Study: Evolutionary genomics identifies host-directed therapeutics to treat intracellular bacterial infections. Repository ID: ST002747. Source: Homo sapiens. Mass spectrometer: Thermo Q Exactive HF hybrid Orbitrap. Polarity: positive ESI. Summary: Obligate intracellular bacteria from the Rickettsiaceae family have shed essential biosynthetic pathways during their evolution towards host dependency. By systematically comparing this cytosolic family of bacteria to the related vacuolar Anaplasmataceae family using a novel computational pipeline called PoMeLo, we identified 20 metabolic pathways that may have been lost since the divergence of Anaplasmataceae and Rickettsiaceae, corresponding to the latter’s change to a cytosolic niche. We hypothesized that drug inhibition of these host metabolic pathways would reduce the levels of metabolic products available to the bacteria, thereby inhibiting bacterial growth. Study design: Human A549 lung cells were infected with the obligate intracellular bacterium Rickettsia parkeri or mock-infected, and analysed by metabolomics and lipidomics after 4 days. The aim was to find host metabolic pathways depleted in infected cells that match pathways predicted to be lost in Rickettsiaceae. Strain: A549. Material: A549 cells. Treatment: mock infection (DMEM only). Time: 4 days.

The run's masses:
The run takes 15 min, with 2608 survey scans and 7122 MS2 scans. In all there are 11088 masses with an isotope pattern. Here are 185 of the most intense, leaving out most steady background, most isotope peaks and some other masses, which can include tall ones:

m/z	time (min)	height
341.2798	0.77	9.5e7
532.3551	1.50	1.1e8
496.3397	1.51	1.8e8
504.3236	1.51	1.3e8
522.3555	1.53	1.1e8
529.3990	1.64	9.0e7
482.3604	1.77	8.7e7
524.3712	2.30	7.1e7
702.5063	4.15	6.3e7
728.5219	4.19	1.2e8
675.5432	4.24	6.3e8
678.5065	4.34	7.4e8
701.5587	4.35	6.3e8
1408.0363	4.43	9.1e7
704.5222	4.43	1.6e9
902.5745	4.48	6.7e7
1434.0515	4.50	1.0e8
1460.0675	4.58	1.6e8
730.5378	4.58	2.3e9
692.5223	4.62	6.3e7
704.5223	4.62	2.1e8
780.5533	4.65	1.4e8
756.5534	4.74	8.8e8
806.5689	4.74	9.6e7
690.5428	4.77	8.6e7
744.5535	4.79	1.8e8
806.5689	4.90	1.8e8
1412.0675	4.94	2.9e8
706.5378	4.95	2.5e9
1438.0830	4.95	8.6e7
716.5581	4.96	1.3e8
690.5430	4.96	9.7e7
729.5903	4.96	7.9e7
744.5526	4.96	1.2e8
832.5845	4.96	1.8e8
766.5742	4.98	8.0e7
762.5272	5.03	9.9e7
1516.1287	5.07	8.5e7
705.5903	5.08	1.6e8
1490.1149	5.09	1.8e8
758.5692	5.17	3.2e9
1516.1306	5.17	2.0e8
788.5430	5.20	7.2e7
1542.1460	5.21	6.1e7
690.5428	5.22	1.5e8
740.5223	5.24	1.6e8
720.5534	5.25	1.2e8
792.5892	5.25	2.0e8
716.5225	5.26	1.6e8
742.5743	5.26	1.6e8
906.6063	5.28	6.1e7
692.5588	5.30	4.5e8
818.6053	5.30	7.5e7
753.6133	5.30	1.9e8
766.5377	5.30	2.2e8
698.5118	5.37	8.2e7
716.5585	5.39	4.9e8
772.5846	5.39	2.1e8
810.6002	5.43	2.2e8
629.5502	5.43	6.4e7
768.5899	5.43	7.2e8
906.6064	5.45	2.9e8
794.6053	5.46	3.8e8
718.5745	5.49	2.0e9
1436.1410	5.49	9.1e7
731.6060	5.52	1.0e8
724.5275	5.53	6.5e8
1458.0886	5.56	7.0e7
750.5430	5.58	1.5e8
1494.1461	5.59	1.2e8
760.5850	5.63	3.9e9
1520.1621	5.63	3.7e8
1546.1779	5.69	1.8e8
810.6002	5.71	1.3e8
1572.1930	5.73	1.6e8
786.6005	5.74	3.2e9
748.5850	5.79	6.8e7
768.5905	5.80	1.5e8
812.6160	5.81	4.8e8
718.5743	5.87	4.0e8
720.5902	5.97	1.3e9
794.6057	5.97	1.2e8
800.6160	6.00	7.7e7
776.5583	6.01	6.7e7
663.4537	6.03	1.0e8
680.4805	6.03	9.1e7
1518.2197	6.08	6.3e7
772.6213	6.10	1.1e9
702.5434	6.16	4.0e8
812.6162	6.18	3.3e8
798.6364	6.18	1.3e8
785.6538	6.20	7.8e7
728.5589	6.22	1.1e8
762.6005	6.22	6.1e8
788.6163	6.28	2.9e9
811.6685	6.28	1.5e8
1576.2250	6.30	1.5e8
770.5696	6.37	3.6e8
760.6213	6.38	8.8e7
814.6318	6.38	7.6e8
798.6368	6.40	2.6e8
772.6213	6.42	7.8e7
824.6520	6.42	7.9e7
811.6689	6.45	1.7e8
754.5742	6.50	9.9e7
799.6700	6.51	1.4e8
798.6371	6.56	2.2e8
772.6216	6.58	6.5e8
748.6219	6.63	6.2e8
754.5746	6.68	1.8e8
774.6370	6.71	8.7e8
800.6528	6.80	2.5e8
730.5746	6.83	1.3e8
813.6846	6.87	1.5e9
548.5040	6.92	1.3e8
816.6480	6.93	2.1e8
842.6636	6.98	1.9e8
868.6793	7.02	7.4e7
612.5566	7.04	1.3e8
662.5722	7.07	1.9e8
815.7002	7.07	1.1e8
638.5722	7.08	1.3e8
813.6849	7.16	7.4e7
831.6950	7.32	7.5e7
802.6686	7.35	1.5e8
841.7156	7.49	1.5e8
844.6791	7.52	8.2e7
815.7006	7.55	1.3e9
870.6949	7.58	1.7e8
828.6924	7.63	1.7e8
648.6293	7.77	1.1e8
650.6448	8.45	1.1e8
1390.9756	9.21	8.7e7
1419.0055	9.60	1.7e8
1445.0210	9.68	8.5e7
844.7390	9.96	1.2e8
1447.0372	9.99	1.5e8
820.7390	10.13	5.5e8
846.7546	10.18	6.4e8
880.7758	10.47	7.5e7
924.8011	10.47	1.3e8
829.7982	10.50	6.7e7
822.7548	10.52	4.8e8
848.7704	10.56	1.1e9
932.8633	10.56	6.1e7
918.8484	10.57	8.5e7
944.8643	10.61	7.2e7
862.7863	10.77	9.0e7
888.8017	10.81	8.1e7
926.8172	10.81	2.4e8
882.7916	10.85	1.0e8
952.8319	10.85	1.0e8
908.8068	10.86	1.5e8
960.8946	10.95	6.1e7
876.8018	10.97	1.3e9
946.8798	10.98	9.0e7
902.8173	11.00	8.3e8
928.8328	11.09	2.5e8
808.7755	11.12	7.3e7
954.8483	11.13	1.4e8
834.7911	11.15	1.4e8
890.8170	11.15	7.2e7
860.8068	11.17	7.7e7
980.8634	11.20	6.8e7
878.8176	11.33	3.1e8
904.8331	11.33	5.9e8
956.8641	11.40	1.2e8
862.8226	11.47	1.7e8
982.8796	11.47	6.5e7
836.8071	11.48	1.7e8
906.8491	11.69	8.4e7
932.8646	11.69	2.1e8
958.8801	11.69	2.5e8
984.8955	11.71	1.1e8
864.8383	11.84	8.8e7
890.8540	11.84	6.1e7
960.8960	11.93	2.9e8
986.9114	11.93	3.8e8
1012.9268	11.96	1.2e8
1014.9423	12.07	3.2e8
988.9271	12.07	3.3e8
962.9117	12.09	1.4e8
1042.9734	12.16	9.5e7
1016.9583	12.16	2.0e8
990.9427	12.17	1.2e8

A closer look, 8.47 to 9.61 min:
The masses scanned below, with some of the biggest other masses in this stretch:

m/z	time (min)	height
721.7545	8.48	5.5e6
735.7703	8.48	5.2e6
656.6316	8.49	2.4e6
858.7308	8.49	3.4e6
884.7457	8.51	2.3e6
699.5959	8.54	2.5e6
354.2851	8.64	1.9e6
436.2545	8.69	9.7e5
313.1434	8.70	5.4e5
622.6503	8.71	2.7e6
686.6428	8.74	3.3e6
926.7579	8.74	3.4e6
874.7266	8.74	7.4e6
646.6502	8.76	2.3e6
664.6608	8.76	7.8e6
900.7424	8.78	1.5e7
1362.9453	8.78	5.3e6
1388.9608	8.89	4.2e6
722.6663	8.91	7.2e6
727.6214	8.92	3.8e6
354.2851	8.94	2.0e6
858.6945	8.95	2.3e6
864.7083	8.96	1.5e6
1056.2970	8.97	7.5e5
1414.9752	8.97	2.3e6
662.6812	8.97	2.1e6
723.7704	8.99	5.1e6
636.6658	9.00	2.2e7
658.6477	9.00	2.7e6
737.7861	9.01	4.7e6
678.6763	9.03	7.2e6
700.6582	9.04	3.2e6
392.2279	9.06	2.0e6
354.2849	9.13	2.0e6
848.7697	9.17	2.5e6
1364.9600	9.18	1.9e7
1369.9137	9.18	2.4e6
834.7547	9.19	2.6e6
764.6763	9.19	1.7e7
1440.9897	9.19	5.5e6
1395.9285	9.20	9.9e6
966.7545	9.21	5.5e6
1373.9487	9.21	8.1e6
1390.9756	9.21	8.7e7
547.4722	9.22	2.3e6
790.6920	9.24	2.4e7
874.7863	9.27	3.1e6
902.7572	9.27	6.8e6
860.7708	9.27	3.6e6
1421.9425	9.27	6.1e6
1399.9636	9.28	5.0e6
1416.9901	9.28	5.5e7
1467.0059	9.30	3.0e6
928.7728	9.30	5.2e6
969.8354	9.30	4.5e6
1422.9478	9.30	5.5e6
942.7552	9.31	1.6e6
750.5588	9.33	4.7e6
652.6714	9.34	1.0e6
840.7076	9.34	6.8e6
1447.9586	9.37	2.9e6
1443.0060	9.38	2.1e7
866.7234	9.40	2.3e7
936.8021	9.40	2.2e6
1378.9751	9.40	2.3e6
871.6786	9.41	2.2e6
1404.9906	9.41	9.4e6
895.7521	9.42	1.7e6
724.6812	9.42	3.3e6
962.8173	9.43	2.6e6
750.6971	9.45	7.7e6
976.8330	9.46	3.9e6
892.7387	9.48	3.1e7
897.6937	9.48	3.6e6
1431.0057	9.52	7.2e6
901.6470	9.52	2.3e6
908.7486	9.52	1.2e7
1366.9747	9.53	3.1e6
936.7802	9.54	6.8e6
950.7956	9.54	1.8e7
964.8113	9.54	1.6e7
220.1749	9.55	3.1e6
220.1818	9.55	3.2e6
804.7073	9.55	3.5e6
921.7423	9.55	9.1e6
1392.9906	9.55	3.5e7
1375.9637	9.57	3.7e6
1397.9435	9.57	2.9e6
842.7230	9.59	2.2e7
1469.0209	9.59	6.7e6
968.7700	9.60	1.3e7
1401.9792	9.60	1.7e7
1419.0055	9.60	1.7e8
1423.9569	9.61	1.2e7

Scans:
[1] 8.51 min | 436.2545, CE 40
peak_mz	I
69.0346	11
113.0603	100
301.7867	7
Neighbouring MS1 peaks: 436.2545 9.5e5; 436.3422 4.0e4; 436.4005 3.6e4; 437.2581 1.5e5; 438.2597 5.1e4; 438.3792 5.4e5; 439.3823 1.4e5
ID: Ion C20H38NO9+, likely [M+NH4]+ of C20H34O9; structure open. Likely class: Carboxylic acids and derivatives.
Possible structures for C20H34O9 [M+NH4]+ (probability):
- C=C(C)C(=O)OCCOCCOCCOCCOCCOCCOC(=O)C(=C)C 56%
- none of these 44%
Peak formulas, by exact mass:
- 69.0346 C4H5O+
- 113.0603 C6H9O2+

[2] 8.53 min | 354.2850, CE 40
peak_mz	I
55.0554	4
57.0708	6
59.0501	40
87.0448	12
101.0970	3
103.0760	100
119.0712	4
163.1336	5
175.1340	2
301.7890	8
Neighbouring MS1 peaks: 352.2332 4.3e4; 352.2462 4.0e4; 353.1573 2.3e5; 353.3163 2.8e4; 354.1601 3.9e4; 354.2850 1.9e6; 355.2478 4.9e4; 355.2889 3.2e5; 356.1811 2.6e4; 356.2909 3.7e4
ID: Ion C17H40NO6+, likely [M+NH4]+ of C17H36O6; structure open. Likely class: Organooxygen compounds.
Possible structures for C17H36O6 [M+NH4]+ (probability):
- CCCCOCCOCCOCOCCOCCOCCCC 38%
- none of these 62%
Peak formulas, by exact mass:
- 57.0708 C4H9+
- 59.0501 C3H7O+
- 87.0448 C4H7O2+
- 103.0760 C5H11O2+
- 163.1336 C8H19O3+ (C9H21NO3 lost)

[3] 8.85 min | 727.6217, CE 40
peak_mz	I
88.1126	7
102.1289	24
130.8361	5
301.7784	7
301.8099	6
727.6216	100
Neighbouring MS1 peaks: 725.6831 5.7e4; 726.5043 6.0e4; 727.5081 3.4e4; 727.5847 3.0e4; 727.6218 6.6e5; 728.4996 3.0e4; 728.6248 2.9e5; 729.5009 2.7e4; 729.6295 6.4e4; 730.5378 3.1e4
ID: The ion is C45H84NaO5+. This ion alone may not settle the call.

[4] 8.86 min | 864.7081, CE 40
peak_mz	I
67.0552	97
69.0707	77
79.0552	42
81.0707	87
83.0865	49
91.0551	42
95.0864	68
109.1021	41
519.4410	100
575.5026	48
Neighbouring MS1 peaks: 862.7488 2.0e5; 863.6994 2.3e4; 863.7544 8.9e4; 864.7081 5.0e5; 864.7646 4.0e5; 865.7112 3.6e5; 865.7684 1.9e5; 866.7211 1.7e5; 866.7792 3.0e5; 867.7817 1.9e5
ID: The ion is C55H94NO6+. Likely class: Glycerolipids.
Peak formulas, by exact mass:
- 67.0552 C5H7+
- 69.0707 C5H9+
- 79.0552 C6H7+
- 81.0707 C6H9+
- 83.0865 C6H11+
- 91.0551 C7H7+
- 95.0864 C7H11+
- 109.1021 C8H13+

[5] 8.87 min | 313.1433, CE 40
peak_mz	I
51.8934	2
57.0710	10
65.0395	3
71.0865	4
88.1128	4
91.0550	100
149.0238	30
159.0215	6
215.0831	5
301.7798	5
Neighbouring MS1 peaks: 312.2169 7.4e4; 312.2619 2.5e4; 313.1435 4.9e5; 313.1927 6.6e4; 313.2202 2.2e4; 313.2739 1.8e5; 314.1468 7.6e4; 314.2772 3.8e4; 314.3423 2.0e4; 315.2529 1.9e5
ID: Likely Benzyl butyl phthalate, CCCCOC(=O)c1ccccc1C(=O)OCc1ccccc1 or a close isomer (C19H20O4, [M+H]+).
Peak formulas, by exact mass:
- 57.0710 C4H9+
- 91.0550 C7H7+
- 149.0238 C8H5O3+ (C11H16O lost)

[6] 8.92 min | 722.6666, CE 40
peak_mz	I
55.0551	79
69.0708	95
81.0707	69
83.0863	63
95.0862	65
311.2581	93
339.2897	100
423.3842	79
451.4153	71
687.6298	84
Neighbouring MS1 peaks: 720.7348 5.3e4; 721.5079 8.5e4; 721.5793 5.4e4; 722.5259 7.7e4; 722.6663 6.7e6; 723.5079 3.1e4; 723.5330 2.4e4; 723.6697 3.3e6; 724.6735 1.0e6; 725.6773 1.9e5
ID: Level 3: DG 42:2 | C45H84O5 | [M+NH4]+.
Peak formulas, by exact mass:
- 55.0551 C4H7+
- 69.0708 C5H9+
- 81.0707 C6H9+
- 83.0863 C6H11+
- 95.0862 C7H11+

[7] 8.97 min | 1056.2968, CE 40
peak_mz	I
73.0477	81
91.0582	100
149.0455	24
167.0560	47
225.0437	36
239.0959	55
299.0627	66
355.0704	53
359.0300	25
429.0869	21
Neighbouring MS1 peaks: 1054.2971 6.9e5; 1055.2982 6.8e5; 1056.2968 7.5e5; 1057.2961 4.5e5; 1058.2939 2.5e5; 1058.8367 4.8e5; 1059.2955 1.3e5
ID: Reads as siloxane background ion.

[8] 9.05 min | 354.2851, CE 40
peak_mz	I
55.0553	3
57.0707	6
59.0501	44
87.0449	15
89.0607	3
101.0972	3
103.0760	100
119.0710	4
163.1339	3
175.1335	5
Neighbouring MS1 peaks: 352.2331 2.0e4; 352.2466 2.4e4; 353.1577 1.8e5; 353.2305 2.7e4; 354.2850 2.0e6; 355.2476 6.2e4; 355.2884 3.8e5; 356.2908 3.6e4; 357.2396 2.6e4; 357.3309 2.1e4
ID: Ion C17H40NO6+, likely [M+NH4]+ of C17H36O6; structure open. Likely class: Organooxygen compounds.
Possible structures for C17H36O6 [M+NH4]+ (probability):
- CCCCOCCOCCOCOCCOCCOCCCC 38%
- none of these 62%
Peak formulas, by exact mass:
- 57.0707 C4H9+
- 59.0501 C3H7O+
- 87.0449 C4H7O2+
- 103.0760 C5H11O2+
- 119.0710 C5H11O3+
- 175.1335 C9H19O3+

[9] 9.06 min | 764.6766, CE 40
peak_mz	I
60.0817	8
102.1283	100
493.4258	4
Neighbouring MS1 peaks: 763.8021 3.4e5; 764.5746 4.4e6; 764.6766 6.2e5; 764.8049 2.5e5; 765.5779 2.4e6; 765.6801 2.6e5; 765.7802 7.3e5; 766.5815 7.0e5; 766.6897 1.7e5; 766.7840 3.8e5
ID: The ion is C47H90NO6+. Likely class: Glycerolipids.

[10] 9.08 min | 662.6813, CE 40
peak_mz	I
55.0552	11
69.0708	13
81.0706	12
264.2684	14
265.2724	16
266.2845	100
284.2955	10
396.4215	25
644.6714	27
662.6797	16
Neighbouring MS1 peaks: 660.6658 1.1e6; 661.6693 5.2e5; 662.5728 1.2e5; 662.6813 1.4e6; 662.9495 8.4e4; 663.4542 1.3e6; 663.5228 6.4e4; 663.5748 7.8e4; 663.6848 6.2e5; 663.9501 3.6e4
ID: The ion is C44H88NO2+.

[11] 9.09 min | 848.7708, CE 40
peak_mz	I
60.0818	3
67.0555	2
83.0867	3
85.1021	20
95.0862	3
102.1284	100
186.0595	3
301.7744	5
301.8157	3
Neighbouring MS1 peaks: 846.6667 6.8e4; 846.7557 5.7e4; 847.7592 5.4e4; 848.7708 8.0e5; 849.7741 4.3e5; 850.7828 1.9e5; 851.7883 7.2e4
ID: The ion is C53H102NO6+.
Peak formulas, by exact mass:
- 85.1021 C6H13+

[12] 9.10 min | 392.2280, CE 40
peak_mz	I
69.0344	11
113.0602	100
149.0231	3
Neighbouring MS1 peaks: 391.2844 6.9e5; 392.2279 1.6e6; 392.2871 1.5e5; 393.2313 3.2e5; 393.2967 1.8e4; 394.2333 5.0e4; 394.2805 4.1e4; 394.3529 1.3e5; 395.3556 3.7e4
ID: Ion C18H34NO8+, likely [M+NH4]+ of C18H30O8; structure open.
Possible structures for C18H30O8 [M+NH4]+ (probability):
- C=C(C)C(=O)OCCOCCOCCOCCOCCOC(=O)C(=C)C 53%
- none of these 47%
Peak formulas, by exact mass:
- 69.0344 C4H5O+
- 113.0602 C6H9O2+

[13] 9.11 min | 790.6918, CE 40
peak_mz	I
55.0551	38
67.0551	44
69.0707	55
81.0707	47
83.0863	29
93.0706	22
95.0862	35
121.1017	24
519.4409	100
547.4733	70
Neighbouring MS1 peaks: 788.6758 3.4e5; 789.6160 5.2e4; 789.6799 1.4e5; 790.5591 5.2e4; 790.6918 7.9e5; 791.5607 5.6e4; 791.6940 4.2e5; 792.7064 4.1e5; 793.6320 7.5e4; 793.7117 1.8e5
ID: Level 3: TG 46:3 | C49H88O6 | [M+NH4]+.
Peak formulas, by exact mass:
- 55.0551 C4H7+
- 67.0551 C5H7+
- 69.0707 C5H9+
- 81.0707 C6H9+
- 83.0863 C6H11+
- 93.0706 C7H9+
- 95.0862 C7H11+
- 121.1017 C9H13+

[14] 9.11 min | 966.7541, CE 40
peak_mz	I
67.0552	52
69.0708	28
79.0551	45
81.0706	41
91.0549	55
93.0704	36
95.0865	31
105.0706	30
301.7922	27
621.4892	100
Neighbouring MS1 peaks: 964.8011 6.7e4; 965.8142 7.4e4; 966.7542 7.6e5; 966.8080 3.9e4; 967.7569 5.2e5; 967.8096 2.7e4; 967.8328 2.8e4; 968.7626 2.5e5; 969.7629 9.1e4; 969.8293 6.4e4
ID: The ion is C63H100NO6+. Likely class: Glycerolipids.
Peak formulas, by exact mass:
- 67.0552 C5H7+
- 69.0708 C5H9+
- 79.0551 C6H7+
- 81.0706 C6H9+
- 91.0549 C7H7+
- 93.0704 C7H9+
- 95.0865 C7H11+
- 105.0706 C8H9+
- 621.4892 C41H65O4+

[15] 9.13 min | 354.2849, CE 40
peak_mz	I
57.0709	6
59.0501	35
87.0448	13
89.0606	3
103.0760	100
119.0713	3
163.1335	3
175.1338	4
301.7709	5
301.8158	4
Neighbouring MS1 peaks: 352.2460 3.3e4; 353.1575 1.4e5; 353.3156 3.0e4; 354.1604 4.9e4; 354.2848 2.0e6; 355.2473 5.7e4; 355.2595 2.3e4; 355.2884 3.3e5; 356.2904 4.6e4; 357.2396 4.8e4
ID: Ion C17H40NO6+, likely [M+NH4]+ of C17H36O6; structure open. Likely class: Organooxygen compounds.
Possible structures for C17H36O6 [M+NH4]+ (probability):
- CCCCOCCOCCOCOCCOCCOCCCC 38%
- none of these 62%
Peak formulas, by exact mass:
- 57.0709 C4H9+
- 59.0501 C3H7O+
- 87.0448 C4H7O2+
- 103.0760 C5H11O2+

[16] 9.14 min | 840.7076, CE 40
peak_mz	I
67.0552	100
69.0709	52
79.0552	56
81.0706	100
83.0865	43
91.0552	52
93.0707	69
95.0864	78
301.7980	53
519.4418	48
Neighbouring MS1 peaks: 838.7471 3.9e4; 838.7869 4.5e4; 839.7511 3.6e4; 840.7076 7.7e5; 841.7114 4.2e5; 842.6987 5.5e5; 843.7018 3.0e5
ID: The ion is C53H94NO6+. Likely class: Glycerolipids.
Peak formulas, by exact mass:
- 67.0552 C5H7+
- 69.0709 C5H9+
- 79.0552 C6H7+
- 81.0706 C6H9+
- 83.0865 C6H11+
- 91.0552 C7H7+
- 93.0707 C7H9+
- 95.0864 C7H11+

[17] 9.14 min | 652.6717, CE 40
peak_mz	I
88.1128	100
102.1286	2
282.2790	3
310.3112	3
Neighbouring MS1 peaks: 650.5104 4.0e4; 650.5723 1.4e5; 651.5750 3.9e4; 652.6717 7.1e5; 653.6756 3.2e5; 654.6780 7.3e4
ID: Ranked ion formulas (unconfirmed): C41H86N3O2+, score 0.42. Low-mass fragments fit 88.1128 C5H14N+.

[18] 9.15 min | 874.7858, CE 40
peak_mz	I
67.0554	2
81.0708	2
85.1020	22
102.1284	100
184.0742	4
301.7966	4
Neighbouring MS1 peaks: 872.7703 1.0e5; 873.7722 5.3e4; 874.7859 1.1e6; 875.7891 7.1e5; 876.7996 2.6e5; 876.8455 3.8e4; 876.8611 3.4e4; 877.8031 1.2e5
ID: The ion is C55H104NO6+.
Peak formulas, by exact mass:
- 85.1020 C6H13+

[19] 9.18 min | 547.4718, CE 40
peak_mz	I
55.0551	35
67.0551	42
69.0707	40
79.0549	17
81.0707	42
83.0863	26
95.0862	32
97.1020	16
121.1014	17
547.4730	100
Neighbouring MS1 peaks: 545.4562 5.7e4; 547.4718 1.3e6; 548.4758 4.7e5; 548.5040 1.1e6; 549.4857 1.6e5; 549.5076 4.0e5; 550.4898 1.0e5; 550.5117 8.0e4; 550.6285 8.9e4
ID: The ion is C35H63O4+. Likely class: Glycerolipids.
Peak formulas, by exact mass:
- 55.0551 C4H7+
- 67.0551 C5H7+
- 69.0707 C5H9+
- 79.0549 C6H7+
- 81.0707 C6H9+
- 83.0863 C6H11+
- 95.0862 C7H11+
- 97.1020 C7H13+
- 121.1014 C9H13+
- 547.4730 precursor

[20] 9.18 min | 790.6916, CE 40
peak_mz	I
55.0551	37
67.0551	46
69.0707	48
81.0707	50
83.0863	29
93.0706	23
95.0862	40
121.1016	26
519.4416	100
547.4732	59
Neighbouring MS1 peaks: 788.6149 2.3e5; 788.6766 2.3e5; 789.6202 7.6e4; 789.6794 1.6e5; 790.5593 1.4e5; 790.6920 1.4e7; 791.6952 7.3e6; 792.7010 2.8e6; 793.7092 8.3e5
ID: Level 3: TG 46:3 | C49H88O6 | [M+NH4]+.
Peak formulas, by exact mass:
- 55.0551 C4H7+
- 67.0551 C5H7+
- 69.0707 C5H9+
- 81.0707 C6H9+
- 83.0863 C6H11+
- 93.0706 C7H9+
- 95.0862 C7H11+
- 121.1016 C9H13+

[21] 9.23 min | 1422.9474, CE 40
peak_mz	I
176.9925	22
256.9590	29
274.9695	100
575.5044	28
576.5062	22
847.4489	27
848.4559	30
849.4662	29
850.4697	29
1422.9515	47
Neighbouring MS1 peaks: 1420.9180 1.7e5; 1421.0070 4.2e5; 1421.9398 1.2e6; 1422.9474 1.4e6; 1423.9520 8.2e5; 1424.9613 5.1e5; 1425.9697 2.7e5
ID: No annotation.

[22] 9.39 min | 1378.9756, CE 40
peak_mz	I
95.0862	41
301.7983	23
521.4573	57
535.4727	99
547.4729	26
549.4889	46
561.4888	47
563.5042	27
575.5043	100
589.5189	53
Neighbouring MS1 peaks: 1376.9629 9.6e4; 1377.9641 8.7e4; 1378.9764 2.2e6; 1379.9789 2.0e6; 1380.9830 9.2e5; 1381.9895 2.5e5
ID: Low-mass fragments fit 95.0862 C7H11+.

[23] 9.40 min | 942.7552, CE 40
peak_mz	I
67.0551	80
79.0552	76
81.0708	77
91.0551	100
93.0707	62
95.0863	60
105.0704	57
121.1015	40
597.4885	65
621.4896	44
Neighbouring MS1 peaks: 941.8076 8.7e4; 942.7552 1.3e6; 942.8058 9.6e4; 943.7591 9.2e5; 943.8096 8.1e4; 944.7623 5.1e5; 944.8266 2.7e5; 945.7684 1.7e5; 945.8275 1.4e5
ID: The ion is C61H100NO6+. Likely class: Glycerolipids.
Peak formulas, by exact mass:
- 67.0551 C5H7+
- 79.0552 C6H7+
- 81.0708 C6H9+
- 91.0551 C7H7+
- 93.0707 C7H9+
- 95.0863 C7H11+
- 105.0704 C8H9+
- 121.1015 C9H13+
- 621.4896 C41H65O4+

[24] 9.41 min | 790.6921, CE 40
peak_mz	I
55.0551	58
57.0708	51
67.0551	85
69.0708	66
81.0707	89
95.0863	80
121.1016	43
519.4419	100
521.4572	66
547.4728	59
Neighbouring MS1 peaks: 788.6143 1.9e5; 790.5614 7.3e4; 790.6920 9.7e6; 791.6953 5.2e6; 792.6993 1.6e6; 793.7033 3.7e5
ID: Level 3: TG 46:3 | C49H88O6 | [M+NH4]+. Sum composition; the individual chains are not resolved.
Peak formulas, by exact mass:
- 55.0551 C4H7+
- 57.0708 C4H9+
- 67.0551 C5H7+
- 69.0708 C5H9+
- 81.0707 C6H9+
- 95.0863 C7H11+
- 121.1016 C9H13+

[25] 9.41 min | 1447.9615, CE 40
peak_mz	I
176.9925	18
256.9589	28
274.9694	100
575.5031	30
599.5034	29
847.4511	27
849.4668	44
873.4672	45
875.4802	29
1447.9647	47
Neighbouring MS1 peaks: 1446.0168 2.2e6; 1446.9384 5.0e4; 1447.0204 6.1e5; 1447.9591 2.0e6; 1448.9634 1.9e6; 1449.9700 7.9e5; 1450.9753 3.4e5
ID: Tentatively the lipid CL 70:6 (C79H142O17P2, [M+Na]+). Some main peaks are unassigned, so the spectrum may be mixed.

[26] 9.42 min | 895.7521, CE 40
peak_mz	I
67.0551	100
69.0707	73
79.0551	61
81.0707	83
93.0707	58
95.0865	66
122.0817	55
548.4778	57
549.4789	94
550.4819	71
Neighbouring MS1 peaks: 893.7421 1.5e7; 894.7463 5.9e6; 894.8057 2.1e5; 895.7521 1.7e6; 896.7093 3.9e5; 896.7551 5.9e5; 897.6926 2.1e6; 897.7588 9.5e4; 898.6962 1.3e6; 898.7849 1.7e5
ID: Low-mass fragments fit 122.0817 C4H12NO3+, 95.0865 C7H11+, 93.0707 C7H9+, 81.0707 C6H9+, 79.0551 C6H7+, 69.0707 C5H9+, 67.0551 C5H7+.

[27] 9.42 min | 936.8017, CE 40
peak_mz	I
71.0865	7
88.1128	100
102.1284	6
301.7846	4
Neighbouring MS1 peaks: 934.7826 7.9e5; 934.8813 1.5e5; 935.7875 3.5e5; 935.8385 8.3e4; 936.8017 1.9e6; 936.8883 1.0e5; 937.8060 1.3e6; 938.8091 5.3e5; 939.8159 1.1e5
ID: Best ion formula, uncertain: C60H106NO6+.
Peak formulas, by exact mass:
- 71.0865 C5H11+

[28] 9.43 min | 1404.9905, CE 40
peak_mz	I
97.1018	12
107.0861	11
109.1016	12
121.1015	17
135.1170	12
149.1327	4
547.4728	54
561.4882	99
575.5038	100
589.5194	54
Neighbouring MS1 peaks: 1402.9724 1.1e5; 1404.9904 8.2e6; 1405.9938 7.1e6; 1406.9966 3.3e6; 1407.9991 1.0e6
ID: Low-mass fragments fit 121.1015 C9H13+, 109.1016 C8H13+, 107.0861 C8H11+, 97.1018 C7H13+.

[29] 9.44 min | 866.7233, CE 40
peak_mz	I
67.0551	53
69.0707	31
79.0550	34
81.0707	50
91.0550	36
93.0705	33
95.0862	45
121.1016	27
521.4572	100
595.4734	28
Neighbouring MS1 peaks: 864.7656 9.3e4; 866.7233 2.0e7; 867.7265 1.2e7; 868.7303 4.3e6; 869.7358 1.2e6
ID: [M+NH4]+ of TG 52:7, C55H92O6 (rule-based lipid annotation).
Peak formulas, by exact mass:
- 67.0551 C5H7+
- 69.0707 C5H9+
- 79.0550 C6H7+
- 81.0707 C6H9+
- 91.0550 C7H7+
- 93.0705 C7H9+
- 95.0862 C7H11+
- 121.1016 C9H13+

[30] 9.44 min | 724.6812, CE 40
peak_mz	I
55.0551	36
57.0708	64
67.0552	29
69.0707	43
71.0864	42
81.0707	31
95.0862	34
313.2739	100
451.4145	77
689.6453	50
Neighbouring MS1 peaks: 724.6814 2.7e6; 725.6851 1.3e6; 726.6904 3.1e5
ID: Fragments are those of a diacylglycerol. Mass fits DG 16:0_26:1, C45H86O5, as [M+NH4]+.
Peak formulas, by exact mass:
- 55.0551 C4H7+
- 57.0708 C4H9+
- 67.0552 C5H7+
- 69.0707 C5H9+
- 71.0864 C5H11+
- 81.0707 C6H9+
- 95.0862 C7H11+

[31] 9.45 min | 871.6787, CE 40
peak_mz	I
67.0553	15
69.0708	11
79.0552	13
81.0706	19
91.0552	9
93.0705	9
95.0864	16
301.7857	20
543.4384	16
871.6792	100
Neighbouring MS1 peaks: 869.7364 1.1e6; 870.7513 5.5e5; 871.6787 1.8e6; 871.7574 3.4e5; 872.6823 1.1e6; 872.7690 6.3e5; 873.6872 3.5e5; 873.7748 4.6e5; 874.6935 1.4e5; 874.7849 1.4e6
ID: Elutes with scan 29, and the two masses fit one molecule, C55H92O6, as [M+NH4]+ there and [M+Na]+ here. That would make the ion C55H92NaO6+.
Peak formulas, by exact mass:
- 67.0553 C5H7+
- 69.0708 C5H9+
- 79.0552 C6H7+
- 81.0706 C6H9+
- 91.0552 C7H7+
- 93.0705 C7H9+
- 95.0864 C7H11+
- 871.6792 precursor

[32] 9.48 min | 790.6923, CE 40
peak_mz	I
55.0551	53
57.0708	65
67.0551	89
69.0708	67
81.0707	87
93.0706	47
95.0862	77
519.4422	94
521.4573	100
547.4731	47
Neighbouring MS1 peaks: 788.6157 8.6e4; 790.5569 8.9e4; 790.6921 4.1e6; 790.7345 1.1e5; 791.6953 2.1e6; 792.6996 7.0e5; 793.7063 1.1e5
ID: triacylglycerol; TG 46:3; C49H88O6; [M+NH4]+. Only the total of carbons and double bonds is known.
Peak formulas, by exact mass:
- 55.0551 C4H7+
- 57.0708 C4H9+
- 67.0551 C5H7+
- 69.0708 C5H9+
- 81.0707 C6H9+
- 93.0706 C7H9+
- 95.0862 C7H11+
- 519.4422 C33H59O4+

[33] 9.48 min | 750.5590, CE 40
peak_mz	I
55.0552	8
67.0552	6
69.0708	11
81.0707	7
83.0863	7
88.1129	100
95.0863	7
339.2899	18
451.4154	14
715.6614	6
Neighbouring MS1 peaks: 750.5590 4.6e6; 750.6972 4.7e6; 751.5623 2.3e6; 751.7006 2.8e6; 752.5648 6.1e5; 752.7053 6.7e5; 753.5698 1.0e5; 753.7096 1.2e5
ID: Low-mass fragments fit 95.0863 C7H11+, 88.1129 C5H14N+, 83.0863 C6H11+, 81.0707 C6H9+, 69.0708 C5H9+, 67.0552 C5H7+. The spectrum may be mixed.

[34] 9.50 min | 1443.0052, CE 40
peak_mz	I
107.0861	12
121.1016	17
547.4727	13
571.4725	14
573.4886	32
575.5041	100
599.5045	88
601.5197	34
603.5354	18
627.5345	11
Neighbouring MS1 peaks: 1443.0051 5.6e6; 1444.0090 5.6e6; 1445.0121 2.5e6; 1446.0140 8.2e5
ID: Comes out with scan 25, and together they fit one molecule, C79H142O17P2, as [M+Na]+ there and [M+NH4]+ here. The ion is then C79H146NO17P2+.

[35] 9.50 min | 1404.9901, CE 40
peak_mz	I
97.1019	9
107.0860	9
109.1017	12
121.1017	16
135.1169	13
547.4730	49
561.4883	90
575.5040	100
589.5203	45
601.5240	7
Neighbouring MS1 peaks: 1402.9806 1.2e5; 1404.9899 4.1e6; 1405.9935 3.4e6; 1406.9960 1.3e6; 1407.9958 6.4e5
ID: Low-mass fragments fit 121.1017 C9H13+, 109.1017 C8H13+, 107.0860 C8H11+, 97.1019 C7H13+.

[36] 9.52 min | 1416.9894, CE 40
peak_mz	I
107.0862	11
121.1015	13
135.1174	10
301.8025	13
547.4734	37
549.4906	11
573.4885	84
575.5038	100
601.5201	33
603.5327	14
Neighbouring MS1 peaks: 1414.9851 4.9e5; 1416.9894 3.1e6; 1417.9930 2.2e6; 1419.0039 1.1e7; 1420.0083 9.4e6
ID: Best ion formula, uncertain: C77H144NO17P2+. Some main peaks are unassigned, so the spectrum may be mixed.

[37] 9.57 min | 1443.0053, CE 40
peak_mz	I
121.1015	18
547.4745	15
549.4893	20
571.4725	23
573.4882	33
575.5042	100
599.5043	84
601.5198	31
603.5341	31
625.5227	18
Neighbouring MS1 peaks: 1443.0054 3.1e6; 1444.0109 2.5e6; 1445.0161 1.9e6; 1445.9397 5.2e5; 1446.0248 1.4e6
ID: Comes out with scan 25, and the two masses fit one molecule, C79H142O17P2, as [M+Na]+ there and [M+NH4]+ here. So this ion is probably C79H146NO17P2+.

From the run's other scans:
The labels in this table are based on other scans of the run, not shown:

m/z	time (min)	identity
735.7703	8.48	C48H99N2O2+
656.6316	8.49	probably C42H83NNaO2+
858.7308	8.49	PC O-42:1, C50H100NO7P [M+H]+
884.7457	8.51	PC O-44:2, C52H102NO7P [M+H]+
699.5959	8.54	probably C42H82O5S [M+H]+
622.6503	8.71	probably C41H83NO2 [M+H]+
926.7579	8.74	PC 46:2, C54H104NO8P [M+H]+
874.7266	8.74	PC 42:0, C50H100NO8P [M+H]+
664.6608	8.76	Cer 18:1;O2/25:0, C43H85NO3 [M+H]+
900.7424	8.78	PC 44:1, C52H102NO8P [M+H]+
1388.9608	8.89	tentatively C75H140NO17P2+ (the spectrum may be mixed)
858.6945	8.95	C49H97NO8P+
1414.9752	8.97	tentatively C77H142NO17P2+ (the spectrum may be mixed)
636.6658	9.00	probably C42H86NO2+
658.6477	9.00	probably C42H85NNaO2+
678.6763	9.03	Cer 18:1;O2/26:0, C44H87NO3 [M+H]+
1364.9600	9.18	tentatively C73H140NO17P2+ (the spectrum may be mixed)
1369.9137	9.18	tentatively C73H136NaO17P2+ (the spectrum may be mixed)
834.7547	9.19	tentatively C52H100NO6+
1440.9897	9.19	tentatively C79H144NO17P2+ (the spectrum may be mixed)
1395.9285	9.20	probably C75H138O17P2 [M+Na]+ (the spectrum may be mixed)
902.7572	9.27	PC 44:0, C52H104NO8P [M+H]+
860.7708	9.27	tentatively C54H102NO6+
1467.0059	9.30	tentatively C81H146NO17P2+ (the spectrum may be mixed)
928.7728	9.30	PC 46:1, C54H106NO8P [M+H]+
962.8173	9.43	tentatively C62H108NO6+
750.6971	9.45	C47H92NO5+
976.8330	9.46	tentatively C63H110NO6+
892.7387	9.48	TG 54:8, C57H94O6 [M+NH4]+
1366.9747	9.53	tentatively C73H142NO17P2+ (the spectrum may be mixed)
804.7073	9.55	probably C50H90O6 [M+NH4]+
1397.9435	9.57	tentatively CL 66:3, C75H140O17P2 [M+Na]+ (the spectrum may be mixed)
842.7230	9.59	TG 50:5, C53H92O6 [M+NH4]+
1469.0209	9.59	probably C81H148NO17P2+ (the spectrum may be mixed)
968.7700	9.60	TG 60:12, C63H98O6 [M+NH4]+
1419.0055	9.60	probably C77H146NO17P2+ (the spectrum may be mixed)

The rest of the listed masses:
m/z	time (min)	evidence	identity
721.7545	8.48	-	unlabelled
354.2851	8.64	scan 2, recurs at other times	probably C17H36O6 [M+NH4]+ (perhaps background, or a peak's tail)
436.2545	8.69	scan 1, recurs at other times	probably C20H34O9 [M+NH4]+ (perhaps background, or a peak's tail)
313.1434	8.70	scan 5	likely Benzyl butyl phthalate or an isomer, C19H20O4 [M+H]+, usually a lab contaminant
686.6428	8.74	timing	probably [M+Na]+ of the molecule that gives 664.6608 (Cer 18:1;O2/25:0)
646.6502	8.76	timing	probably [M+H-H2O]+ of the molecule that gives 664.6608 (Cer 18:1;O2/25:0)
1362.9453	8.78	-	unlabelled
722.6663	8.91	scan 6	DG 42:2, C45H84O5 [M+NH4]+
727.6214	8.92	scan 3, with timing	probably [M+Na]+ of the molecule that gives 722.6663 (DG 42:2)
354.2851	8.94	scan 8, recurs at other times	probably C17H36O6 [M+NH4]+ (perhaps background, or a peak's tail)
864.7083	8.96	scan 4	C55H94NO6+
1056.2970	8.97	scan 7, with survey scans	probably an isotope peak of 1054.2972
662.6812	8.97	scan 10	probably C44H88NO2+
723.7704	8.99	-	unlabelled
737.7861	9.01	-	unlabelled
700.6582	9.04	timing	probably [M+Na]+ of the molecule that gives 678.6763 (Cer 18:1;O2/26:0)
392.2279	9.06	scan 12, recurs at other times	probably C18H30O8 [M+NH4]+ (perhaps background, or a peak's tail)
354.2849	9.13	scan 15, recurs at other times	probably C17H36O6 [M+NH4]+ (perhaps background, or a peak's tail)
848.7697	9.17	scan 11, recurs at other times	C53H102NO6+ (perhaps background, or a peak's tail)
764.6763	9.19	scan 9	C47H90NO6+
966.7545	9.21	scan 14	C63H100NO6+
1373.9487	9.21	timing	probably [M+H]+ of the molecule that gives 1395.9285 (C75H138O17P2)
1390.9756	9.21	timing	probably [M+NH4]+ of the molecule that gives 1395.9285 (C75H138O17P2)
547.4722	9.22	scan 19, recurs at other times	C35H63O4+ (perhaps background, or a peak's tail)
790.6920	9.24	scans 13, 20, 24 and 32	TG 46:3, C49H88O6 [M+NH4]+
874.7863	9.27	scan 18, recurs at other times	C55H104NO6+ (perhaps background, or a peak's tail)
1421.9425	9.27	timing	probably [M+Na]+ of the molecule that gives 1416.9901 (tentatively C77H140O17P2)
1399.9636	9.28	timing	probably [M+H]+ of the molecule that gives 1416.9901 (tentatively C77H140O17P2)
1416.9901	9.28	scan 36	tentatively C77H144NO17P2+ (the spectrum may be mixed), which with 1399.9636 and 1421.9425 fits [M+NH4]+ of C77H140O17P2
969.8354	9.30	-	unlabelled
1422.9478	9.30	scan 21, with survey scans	probably an isotope peak of 1421.9425
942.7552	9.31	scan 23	C61H100NO6+
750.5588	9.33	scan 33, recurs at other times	unlabelled (perhaps background, or a peak's tail)
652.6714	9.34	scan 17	unlabelled
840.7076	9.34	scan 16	C53H94NO6+
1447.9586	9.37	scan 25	tentatively CL 70:6, C79H142O17P2 [M+Na]+ (the spectrum may be mixed)
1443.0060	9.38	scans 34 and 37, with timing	probably [M+NH4]+ of the molecule that gives 1447.9586 (tentatively CL 70:6)
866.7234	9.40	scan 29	TG 52:7, C55H92O6 [M+NH4]+
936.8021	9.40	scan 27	tentatively C60H106NO6+
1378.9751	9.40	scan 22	unlabelled
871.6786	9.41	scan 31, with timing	probably [M+Na]+ of the molecule that gives 866.7234 (TG 52:7)
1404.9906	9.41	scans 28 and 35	unlabelled
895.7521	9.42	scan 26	unlabelled
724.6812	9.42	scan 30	DG 16:0_26:1, C45H86O5 [M+NH4]+
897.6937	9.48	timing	probably [M+Na]+ of the molecule that gives 892.7387 (TG 54:8)
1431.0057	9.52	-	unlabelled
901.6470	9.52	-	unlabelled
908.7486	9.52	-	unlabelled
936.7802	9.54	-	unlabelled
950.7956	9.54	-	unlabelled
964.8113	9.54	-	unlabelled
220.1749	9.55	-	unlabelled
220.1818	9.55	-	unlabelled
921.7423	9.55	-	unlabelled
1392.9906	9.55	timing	probably [M+NH4]+ of the molecule that gives 1397.9435 (tentatively CL 66:3)
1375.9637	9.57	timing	probably [M+H]+ of the molecule that gives 1397.9435 (tentatively CL 66:3)
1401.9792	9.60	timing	probably [M+H]+ of the molecule that gives 1419.0055 (C77H142O17P2)
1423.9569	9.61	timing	probably [M+Na]+ of the molecule that gives 1419.0055 (C77H142O17P2)

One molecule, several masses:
- At 8.76 min, 3 masses probably come from one molecule, Cer 18:1;O2/25:0 (C43H85NO3): 664.6608 [M+H]+, 686.6428 [M+Na]+ and 646.6502 [M+H-H2O]+.
- At 8.91 min, 2 masses probably come from one molecule, DG 42:2 (C45H84O5): 722.6663 [M+NH4]+ and 727.6214 [M+Na]+.
- At 9.03 min, 2 masses probably come from one molecule, Cer 18:1;O2/26:0 (C44H87NO3): 678.6763 [M+H]+ and 700.6582 [M+Na]+.
- At 9.20 min, 3 masses probably come from one molecule, C75H138O17P2: 1395.9285 [M+Na]+, 1373.9487 [M+H]+ and 1390.9756 [M+NH4]+.
- At 9.28 min, 3 masses probably come from one molecule, C77H140O17P2: 1416.9901 [M+NH4]+, 1399.9636 [M+H]+ and 1421.9425 [M+Na]+.
- At 9.37 min, 2 masses probably come from one molecule, tentatively CL 70:6 (C79H142O17P2): 1447.9586 [M+Na]+ and 1443.0060 [M+NH4]+.
- At 9.40 min, 2 masses probably come from one molecule, TG 52:7 (C55H92O6): 866.7234 [M+NH4]+ and 871.6786 [M+Na]+.
- At 9.48 min, 2 masses probably come from one molecule, TG 54:8 (C57H94O6): 892.7387 [M+NH4]+ and 897.6937 [M+Na]+.
- At 9.57 min, 3 masses probably come from one molecule, tentatively CL 66:3 (C75H140O17P2): 1397.9435 [M+Na]+, 1375.9637 [M+H]+ and 1392.9906 [M+NH4]+.
- At 9.60 min, 3 masses probably come from one molecule, C77H142O17P2: 1419.0055 [M+NH4]+, 1401.9792 [M+H]+ and 1423.9569 [M+Na]+.